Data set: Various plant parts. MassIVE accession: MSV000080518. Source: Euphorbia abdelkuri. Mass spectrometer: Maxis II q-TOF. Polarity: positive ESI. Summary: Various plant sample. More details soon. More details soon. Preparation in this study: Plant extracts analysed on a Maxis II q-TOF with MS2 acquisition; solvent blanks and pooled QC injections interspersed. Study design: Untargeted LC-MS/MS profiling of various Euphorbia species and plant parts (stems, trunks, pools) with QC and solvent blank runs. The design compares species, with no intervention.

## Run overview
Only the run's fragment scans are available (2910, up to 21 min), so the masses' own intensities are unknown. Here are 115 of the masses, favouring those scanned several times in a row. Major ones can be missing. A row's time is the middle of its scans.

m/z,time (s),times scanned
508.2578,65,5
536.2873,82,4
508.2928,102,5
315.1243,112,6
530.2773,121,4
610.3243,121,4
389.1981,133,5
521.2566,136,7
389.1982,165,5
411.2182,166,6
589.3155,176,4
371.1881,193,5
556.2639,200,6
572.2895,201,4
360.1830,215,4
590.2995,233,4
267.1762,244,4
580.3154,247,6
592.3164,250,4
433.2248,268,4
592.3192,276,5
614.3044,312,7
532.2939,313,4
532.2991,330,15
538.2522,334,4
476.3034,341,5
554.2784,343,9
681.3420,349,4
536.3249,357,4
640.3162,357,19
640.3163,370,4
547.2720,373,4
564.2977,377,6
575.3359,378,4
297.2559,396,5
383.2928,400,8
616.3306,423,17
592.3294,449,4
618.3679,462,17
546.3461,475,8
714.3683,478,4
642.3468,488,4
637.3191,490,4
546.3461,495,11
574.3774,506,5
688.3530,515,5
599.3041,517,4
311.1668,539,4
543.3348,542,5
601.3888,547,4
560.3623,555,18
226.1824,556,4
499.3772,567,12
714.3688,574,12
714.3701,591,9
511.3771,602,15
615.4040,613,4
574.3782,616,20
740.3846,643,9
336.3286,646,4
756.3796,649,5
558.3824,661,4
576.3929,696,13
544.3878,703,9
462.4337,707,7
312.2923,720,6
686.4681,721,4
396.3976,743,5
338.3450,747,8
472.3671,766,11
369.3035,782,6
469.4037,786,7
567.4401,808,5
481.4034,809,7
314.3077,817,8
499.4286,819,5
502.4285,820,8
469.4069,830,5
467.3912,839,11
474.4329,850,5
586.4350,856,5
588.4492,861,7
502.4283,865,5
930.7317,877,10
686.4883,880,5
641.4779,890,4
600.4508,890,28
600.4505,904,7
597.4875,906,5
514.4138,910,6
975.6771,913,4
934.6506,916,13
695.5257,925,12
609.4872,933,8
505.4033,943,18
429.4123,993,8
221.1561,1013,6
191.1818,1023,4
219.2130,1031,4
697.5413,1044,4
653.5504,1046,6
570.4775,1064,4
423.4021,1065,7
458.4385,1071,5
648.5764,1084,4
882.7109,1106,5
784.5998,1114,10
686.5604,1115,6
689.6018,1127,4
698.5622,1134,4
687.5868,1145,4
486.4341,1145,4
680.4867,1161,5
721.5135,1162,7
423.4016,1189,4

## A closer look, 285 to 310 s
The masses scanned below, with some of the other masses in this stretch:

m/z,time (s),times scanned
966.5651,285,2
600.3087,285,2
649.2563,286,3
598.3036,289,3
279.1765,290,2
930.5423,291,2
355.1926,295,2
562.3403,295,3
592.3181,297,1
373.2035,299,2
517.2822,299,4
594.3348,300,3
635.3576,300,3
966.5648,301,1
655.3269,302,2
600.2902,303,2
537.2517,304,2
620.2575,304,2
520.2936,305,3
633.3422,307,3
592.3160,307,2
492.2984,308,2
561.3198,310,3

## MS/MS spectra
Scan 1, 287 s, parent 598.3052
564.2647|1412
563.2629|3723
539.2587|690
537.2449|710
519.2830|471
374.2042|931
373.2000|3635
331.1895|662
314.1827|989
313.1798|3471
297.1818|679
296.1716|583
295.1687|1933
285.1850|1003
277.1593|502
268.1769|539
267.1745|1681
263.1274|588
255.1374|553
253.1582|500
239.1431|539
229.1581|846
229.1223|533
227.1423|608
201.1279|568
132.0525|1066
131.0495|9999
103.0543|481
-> C33H44NO9+; most likely C33H40O9 as [M+NH4]+. No structure assigned. Estimated probability 0.97.
Peak formulas, by exact mass: 563.2629: C33H39O8+ | 539.2587: C31H39O8+ | 537.2449: C31H37O8+ | 373.2000: C22H29O5+ | 331.1895: C20H27O4+ | 313.1798: C20H25O3+ | 297.1818: C20H25O2+ | 285.1850: C19H25O2+ | 277.1593: C20H21O+ | 267.1745: C19H23O+ | 263.1274: C15H19O4+ | 255.1374: C17H19O2+ | 253.1582: C18H21O+ | 239.1431: C17H19O+ | 229.1581: C16H21O+ | 229.1223: C15H17O2+ | 227.1423: C16H19O+ | 201.1279: C14H17O+ | 131.0495: C9H7O+ | 103.0543: C8H7+

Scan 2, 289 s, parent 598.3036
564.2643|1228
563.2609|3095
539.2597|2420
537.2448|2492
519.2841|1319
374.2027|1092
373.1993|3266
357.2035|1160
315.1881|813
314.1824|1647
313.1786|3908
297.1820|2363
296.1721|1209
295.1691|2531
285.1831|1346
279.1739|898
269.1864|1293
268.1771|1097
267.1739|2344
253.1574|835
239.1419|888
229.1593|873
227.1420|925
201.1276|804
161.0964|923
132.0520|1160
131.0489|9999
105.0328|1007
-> C33H44NO9+; most likely C33H40O9 as [M+NH4]+. No structure assigned. Estimated probability 0.94.
Peak formulas, by exact mass: 563.2609: C33H39O8+ | 539.2597: C31H39O8+ | 537.2448: C31H37O8+ | 373.1993: C22H29O5+ | 357.2035: C22H29O4+ | 313.1786: C20H25O3+ | 297.1820: C20H25O2+ | 285.1831: C19H25O2+ | 279.1739: C20H23O+ | 269.1864: C19H25O+ | 267.1739: C19H23O+ | 253.1574: C18H21O+ | 239.1419: C17H19O+ | 229.1593: C16H21O+ | 227.1420: C16H19O+ | 201.1276: C14H17O+ | 161.0964: C11H13O+ | 131.0489: C9H7O+ | 105.0328: C7H5O+

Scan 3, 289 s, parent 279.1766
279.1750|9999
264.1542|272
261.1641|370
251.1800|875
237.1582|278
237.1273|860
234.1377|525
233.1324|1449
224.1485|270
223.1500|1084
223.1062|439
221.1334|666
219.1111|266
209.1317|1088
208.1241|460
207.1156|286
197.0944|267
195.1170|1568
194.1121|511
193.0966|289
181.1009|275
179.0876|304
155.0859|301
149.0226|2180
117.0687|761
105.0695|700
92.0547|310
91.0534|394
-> Losses from the precursor: H2O to 261.1641, CO to 251.1800, C3H6 to 237.1273, C2H6O to 233.1324.

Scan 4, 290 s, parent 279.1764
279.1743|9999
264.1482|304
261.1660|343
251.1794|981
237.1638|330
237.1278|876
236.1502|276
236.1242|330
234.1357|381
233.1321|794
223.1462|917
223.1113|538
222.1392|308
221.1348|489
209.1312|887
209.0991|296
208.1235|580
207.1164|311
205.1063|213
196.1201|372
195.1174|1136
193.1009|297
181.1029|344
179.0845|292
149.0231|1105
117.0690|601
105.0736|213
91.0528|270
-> Losses from the precursor: CO to 251.1794, C3H6 to 237.1278, C2H6O to 233.1321, C4H8 to 223.1113.

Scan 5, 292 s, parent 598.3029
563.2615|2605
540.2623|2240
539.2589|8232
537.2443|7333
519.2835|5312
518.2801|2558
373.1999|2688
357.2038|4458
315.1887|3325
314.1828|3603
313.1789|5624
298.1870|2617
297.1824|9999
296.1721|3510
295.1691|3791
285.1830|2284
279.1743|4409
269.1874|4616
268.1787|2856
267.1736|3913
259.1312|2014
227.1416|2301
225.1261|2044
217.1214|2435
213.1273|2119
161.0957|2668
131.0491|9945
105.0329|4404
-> The ion is C33H44NO9+. This scan alone may not settle the call. Estimated probability 0.95.
Peak formulas, by exact mass: 563.2615: C33H39O8+ | 539.2589: C31H39O8+ | 537.2443: C31H37O8+ | 373.1999: C22H29O5+ | 357.2038: C22H29O4+ | 314.1828: C12H28NO8+ | 313.1789: C20H25O3+ | 297.1824: C20H25O2+ | 296.1721: C12H26NO7+ | 285.1830: C19H25O2+ | 279.1743: C20H23O+ | 269.1874: C19H25O+ | 267.1736: C19H23O+ | 259.1312: C16H19O3+ | 227.1416: C16H19O+ | 225.1261: C16H17O+ | 217.1214: C14H17O2+ | 213.1273: C15H17O+ | 161.0957: C11H13O+ | 131.0491: C9H7O+ | 105.0329: C7H5O+

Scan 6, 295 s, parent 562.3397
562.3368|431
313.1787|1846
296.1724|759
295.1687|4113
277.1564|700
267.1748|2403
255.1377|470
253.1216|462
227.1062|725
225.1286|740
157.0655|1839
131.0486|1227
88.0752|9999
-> Candidate ion formulas, none certain: C31H48NO8+, score 0.10. Small ions: 88.0752 C4H10NO+.

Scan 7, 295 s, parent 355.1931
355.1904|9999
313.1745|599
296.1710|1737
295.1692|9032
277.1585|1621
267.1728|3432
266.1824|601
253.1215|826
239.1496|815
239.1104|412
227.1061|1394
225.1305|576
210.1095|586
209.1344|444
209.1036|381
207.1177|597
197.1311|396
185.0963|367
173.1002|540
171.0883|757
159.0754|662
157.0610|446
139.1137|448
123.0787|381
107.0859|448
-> Best ion formula, uncertain: C22H27O4+. Estimated probability 0.79.
Peak formulas, by exact mass: 355.1904: C22H27O4+ (precursor) | 277.1585: C20H21O+ | 267.1728: C19H23O+ | 253.1215: C17H17O2+ | 227.1061: C15H15O2+ | 209.1344: C16H17+ | 207.1177: C16H15+ | 197.1311: C15H17+ | 185.0963: C13H13O+ | 123.0787: C8H11O+ | 107.0859: C8H11+

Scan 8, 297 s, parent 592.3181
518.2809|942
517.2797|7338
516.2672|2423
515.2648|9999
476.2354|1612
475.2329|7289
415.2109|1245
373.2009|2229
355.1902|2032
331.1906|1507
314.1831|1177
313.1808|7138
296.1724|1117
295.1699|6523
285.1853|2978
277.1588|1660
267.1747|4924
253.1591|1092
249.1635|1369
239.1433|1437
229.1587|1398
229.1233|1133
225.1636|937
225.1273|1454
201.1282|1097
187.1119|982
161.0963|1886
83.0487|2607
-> C31H46NO10+; most likely C31H42O10 as [M+NH4]+. No structure assigned. Estimated probability 0.99.
Peak formulas, by exact mass: 517.2797: C29H41O8+ | 515.2648: C29H39O8+ | 475.2329: C26H35O8+ | 415.2109: C24H31O6+ | 373.2009: C22H29O5+ | 355.1902: C22H27O4+ | 331.1906: C20H27O4+ | 313.1808: C20H25O3+ | 285.1853: C19H25O2+ | 277.1588: C20H21O+ | 267.1747: C19H23O+ | 253.1591: C18H21O+ | 249.1635: C19H21+ | 239.1433: C17H19O+ | 229.1587: C16H21O+ | 229.1233: C15H17O2+ | 225.1636: C17H21+ | 225.1273: C16H17O+ | 201.1282: C14H17O+ | 187.1119: C13H15O+ | 161.0963: C11H13O+ | 83.0487: C5H7O+

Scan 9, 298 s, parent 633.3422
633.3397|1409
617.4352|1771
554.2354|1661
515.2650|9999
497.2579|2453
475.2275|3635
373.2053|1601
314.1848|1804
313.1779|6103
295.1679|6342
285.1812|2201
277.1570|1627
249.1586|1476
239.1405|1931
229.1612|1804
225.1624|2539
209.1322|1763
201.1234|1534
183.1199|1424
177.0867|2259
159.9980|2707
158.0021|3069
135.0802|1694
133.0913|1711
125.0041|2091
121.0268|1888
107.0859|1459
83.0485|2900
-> Best ion formula, uncertain: C33H49N2O10+. Another ion of the same compound would help confirm this. Estimated probability 0.85.
Peak formulas, by exact mass: 633.3397: C33H49N2O10+ (precursor) | 373.2053: C15H33O10+ | 249.1586: C14H21N2O2+ | 225.1624: C17H21+ | 209.1322: C16H17+ | 201.1234: C9H17N2O3+ | 177.0867: C6H13N2O4+ | 135.0802: C9H11O+ | 121.0268: C7H5O2+ | 107.0859: C8H11+ | 83.0485: C5H7O+

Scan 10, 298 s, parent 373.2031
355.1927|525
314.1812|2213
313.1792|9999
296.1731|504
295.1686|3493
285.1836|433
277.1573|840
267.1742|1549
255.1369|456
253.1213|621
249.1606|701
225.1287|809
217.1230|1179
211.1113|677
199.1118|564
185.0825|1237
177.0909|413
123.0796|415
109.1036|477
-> Best ion formula, uncertain: C22H29O5+. Estimated probability 0.80.
Peak formulas, by exact mass: 355.1927: C22H27O4+ | 313.1792: C20H25O3+ | 285.1836: C19H25O2+ | 277.1573: C20H21O+ | 267.1742: C19H23O+ | 255.1369: C17H19O2+ | 253.1213: C17H17O2+ | 249.1606: C19H21+ | 225.1287: C16H17O+ | 217.1230: C14H17O2+ | 211.1113: C15H15O+ | 199.1118: C14H15O+ | 185.0825: C9H13O4+ | 177.0909: C11H13O2+ | 123.0796: C8H11O+

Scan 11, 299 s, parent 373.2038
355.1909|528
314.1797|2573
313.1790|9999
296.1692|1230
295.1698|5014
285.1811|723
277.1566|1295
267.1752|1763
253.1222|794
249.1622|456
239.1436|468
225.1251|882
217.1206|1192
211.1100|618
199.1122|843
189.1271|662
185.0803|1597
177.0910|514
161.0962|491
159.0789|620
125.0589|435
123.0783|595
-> The ion is C22H29O5+. Estimated probability 1.00.
Peak formulas, by exact mass: 355.1909: C22H27O4+ | 313.1790: C20H25O3+ | 285.1811: C19H25O2+ | 277.1566: C20H21O+ | 267.1752: C19H23O+ | 253.1222: C17H17O2+ | 249.1622: C19H21+ | 239.1436: C17H19O+ | 225.1251: C16H17O+ | 217.1206: C14H17O2+ | 211.1100: C15H15O+ | 199.1122: C14H15O+ | 189.1271: C13H17O+ | 185.0803: C9H13O4+ | 177.0910: C11H13O2+ | 161.0962: C11H13O+ | 159.0789: C11H11O+ | 125.0589: C7H9O2+ | 123.0783: C8H11O+

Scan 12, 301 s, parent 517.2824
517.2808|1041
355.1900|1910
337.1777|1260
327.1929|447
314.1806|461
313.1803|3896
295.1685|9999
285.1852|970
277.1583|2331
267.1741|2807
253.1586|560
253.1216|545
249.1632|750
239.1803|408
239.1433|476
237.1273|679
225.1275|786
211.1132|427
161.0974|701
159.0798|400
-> Candidate ion formulas, none certain: C29H41O8+, score 0.13.

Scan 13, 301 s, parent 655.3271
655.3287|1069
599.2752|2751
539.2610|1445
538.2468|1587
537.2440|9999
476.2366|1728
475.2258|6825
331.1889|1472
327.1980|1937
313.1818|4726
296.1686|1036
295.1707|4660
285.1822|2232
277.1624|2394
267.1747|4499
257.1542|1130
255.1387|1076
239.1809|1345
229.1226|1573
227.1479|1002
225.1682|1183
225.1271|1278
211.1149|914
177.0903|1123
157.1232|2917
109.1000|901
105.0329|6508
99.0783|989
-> Candidate ion formulas, none certain: C40H47O8+, score 0.17.

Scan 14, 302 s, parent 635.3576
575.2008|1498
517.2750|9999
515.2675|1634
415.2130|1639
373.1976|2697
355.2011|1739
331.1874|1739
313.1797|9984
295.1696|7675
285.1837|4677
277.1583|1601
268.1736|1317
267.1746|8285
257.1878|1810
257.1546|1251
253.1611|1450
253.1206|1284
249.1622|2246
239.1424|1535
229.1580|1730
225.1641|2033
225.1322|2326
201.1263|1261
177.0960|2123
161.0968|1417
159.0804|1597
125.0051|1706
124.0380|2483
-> Candidate ion formulas, none certain: C38H51O8+, score 0.28.

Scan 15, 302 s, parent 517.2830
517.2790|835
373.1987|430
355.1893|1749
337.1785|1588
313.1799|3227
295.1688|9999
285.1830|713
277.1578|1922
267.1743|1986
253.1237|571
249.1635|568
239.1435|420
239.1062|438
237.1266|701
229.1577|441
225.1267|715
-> Candidate ion formulas, none certain: C29H41O8+, score 0.10.

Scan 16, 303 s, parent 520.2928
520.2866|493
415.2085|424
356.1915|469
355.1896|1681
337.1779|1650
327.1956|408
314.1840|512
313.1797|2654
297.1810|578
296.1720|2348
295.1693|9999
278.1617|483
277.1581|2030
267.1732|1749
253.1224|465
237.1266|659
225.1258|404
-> C28H42NO8+; most likely C28H38O8 as [M+NH4]+. No structure assigned. Estimated probability 0.82. Class: Prenol lipids.
Peak formulas, by exact mass: 520.2866: C28H42NO8+ (precursor) | 415.2085: C24H31O6+ | 355.1896: C22H27O4+ | 327.1956: C21H27O3+ | 313.1797: C20H25O3+ | 297.1810: C20H25O2+ | 277.1581: C20H21O+ | 267.1732: C19H23O+ | 253.1224: C17H17O2+ | 237.1266: C17H17O+ | 225.1258: C16H17O+

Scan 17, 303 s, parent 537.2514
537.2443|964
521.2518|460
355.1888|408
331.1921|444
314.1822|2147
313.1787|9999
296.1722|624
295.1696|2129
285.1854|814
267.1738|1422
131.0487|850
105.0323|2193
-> The ion is C31H37O8+. Estimated probability 0.97.
Peak formulas, by exact mass: 537.2443: C31H37O8+ (precursor) | 355.1888: C22H27O4+ | 331.1921: C20H27O4+ | 313.1787: C20H25O3+ | 285.1854: C19H25O2+ | 267.1738: C19H23O+ | 131.0487: C9H7O+ | 105.0323: C7H5O+

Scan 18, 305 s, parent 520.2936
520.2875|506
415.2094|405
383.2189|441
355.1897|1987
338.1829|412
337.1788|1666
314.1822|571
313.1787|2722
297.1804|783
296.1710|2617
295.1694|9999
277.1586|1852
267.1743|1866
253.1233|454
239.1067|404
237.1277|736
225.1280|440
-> C28H42NO8+; most likely C28H38O8 as [M+NH4]+. No structure assigned. Estimated probability 0.82. Class: Prenol lipids.
Peak formulas, by exact mass: 520.2875: C28H42NO8+ (precursor) | 415.2094: C24H31O6+ | 383.2189: C24H31O4+ | 355.1897: C22H27O4+ | 313.1787: C20H25O3+ | 277.1586: C20H21O+ | 267.1743: C19H23O+ | 253.1233: C17H17O2+ | 239.1067: C16H15O2+ | 237.1277: C17H17O+ | 225.1280: C16H17O+

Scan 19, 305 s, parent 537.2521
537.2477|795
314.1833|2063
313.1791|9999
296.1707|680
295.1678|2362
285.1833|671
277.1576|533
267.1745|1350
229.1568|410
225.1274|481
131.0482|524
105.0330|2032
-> The ion is C31H37O8+. Estimated probability 0.97.
Peak formulas, by exact mass: 537.2477: C31H37O8+ (precursor) | 313.1791: C20H25O3+ | 285.1833: C19H25O2+ | 277.1576: C20H21O+ | 267.1745: C19H23O+ | 229.1568: C16H21O+ | 225.1274: C16H17O+ | 131.0482: C9H7O+ | 105.0330: C7H5O+

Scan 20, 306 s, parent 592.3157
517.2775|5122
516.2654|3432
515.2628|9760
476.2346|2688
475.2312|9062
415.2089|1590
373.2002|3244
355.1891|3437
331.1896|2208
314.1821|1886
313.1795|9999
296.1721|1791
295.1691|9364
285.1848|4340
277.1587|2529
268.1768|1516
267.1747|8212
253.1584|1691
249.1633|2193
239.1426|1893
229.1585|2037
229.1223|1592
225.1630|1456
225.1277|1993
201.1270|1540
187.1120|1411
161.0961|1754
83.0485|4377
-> C31H46NO10+; most likely C31H42O10 as [M+NH4]+. No structure assigned. Estimated probability 0.99.
Peak formulas, by exact mass: 517.2775: C29H41O8+ | 515.2628: C29H39O8+ | 475.2312: C26H35O8+ | 415.2089: C24H31O6+ | 373.2002: C22H29O5+ | 355.1891: C22H27O4+ | 331.1896: C20H27O4+ | 313.1795: C20H25O3+ | 285.1848: C19H25O2+ | 277.1587: C20H21O+ | 267.1747: C19H23O+ | 253.1584: C18H21O+ | 249.1633: C19H21+ | 239.1426: C17H19O+ | 229.1585: C16H21O+ | 229.1223: C15H17O2+ | 225.1630: C17H21+ | 225.1277: C16H17O+ | 201.1270: C14H17O+ | 187.1120: C13H15O+ | 161.0961: C11H13O+ | 83.0485: C5H7O+

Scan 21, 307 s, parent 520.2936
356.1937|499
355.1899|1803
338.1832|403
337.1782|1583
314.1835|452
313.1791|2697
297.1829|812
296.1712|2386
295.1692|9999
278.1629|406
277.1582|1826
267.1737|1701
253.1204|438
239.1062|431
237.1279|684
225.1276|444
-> C28H42NO8+; most likely C28H38O8 as [M+NH4]+. No structure assigned. Estimated probability 0.82. Class: Prenol lipids.
Peak formulas, by exact mass: 355.1899: C22H27O4+ | 313.1791: C20H25O3+ | 297.1829: C20H25O2+ | 277.1582: C20H21O+ | 267.1737: C19H23O+ | 253.1204: C17H17O2+ | 239.1062: C16H15O2+ | 237.1279: C17H17O+ | 225.1276: C16H17O+

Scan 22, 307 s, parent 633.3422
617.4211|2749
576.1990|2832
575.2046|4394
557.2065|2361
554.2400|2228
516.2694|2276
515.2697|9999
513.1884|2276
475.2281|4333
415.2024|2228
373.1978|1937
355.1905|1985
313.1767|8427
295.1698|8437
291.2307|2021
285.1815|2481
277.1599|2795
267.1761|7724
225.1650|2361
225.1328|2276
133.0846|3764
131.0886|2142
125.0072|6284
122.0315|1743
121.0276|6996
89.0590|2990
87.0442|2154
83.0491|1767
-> Best ion formula, uncertain: C33H49N2O10+. Another ion of the same compound would help confirm this. Estimated probability 0.86.
Peak formulas, by exact mass: 516.2694: C32H38NO5+ | 515.2697: C28H39N2O7+ | 415.2024: C19H31N2O8+ | 355.1905: C22H27O4+ | 277.1599: C20H21O+ | 267.1761: C19H23O+ | 225.1650: C17H21+ | 225.1328: C9H21O6+ | 133.0846: C6H13O3+ | 121.0276: C7H5O2+ | 89.0590: C4H9O2+ | 87.0442: C4H7O2+ | 83.0491: C5H7O+

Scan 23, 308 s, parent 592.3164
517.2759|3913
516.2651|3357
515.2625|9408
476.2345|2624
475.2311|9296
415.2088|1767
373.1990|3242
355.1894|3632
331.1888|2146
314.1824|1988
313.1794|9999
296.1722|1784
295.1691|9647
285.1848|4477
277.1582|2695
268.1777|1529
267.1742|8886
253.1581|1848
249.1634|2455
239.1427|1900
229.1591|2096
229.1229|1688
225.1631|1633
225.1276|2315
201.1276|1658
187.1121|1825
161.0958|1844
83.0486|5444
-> C31H46NO10+; most likely C31H42O10 as [M+NH4]+. No structure assigned. Estimated probability 0.99.
Peak formulas, by exact mass: 517.2759: C29H41O8+ | 515.2625: C29H39O8+ | 475.2311: C26H35O8+ | 415.2088: C24H31O6+ | 373.1990: C22H29O5+ | 355.1894: C22H27O4+ | 331.1888: C20H27O4+ | 313.1794: C20H25O3+ | 285.1848: C19H25O2+ | 277.1582: C20H21O+ | 267.1742: C19H23O+ | 253.1581: C18H21O+ | 249.1634: C19H21+ | 239.1427: C17H19O+ | 229.1591: C16H21O+ | 229.1229: C15H17O2+ | 225.1631: C17H21+ | 225.1276: C16H17O+ | 201.1276: C14H17O+ | 187.1121: C13H15O+ | 161.0958: C11H13O+ | 83.0486: C5H7O+

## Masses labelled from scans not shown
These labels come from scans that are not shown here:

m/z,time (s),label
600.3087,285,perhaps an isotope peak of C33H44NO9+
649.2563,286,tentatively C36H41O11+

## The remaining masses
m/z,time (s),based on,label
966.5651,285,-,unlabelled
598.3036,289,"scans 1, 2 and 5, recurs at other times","probably C33H40O9 [M+NH4]+ (perhaps background, or a peak's tail)"
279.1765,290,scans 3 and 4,unlabelled
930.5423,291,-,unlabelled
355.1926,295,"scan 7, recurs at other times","tentatively C22H27O4+ (perhaps background, or a peak's tail)"
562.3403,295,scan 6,unlabelled
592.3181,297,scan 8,probably C31H42O10 [M+NH4]+
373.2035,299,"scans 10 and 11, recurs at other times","tentatively C22H29O5+ (perhaps background, or a peak's tail)"
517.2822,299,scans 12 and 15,unlabelled
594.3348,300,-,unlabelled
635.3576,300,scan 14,unlabelled
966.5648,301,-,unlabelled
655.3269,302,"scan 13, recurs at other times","unlabelled (perhaps background, or a peak's tail)"
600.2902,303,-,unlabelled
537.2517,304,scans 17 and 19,C31H37O8+
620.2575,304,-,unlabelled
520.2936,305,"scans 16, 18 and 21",probably C28H38O8 [M+NH4]+
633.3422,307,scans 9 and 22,tentatively C33H49N2O10+
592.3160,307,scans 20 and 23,probably C31H42O10 [M+NH4]+
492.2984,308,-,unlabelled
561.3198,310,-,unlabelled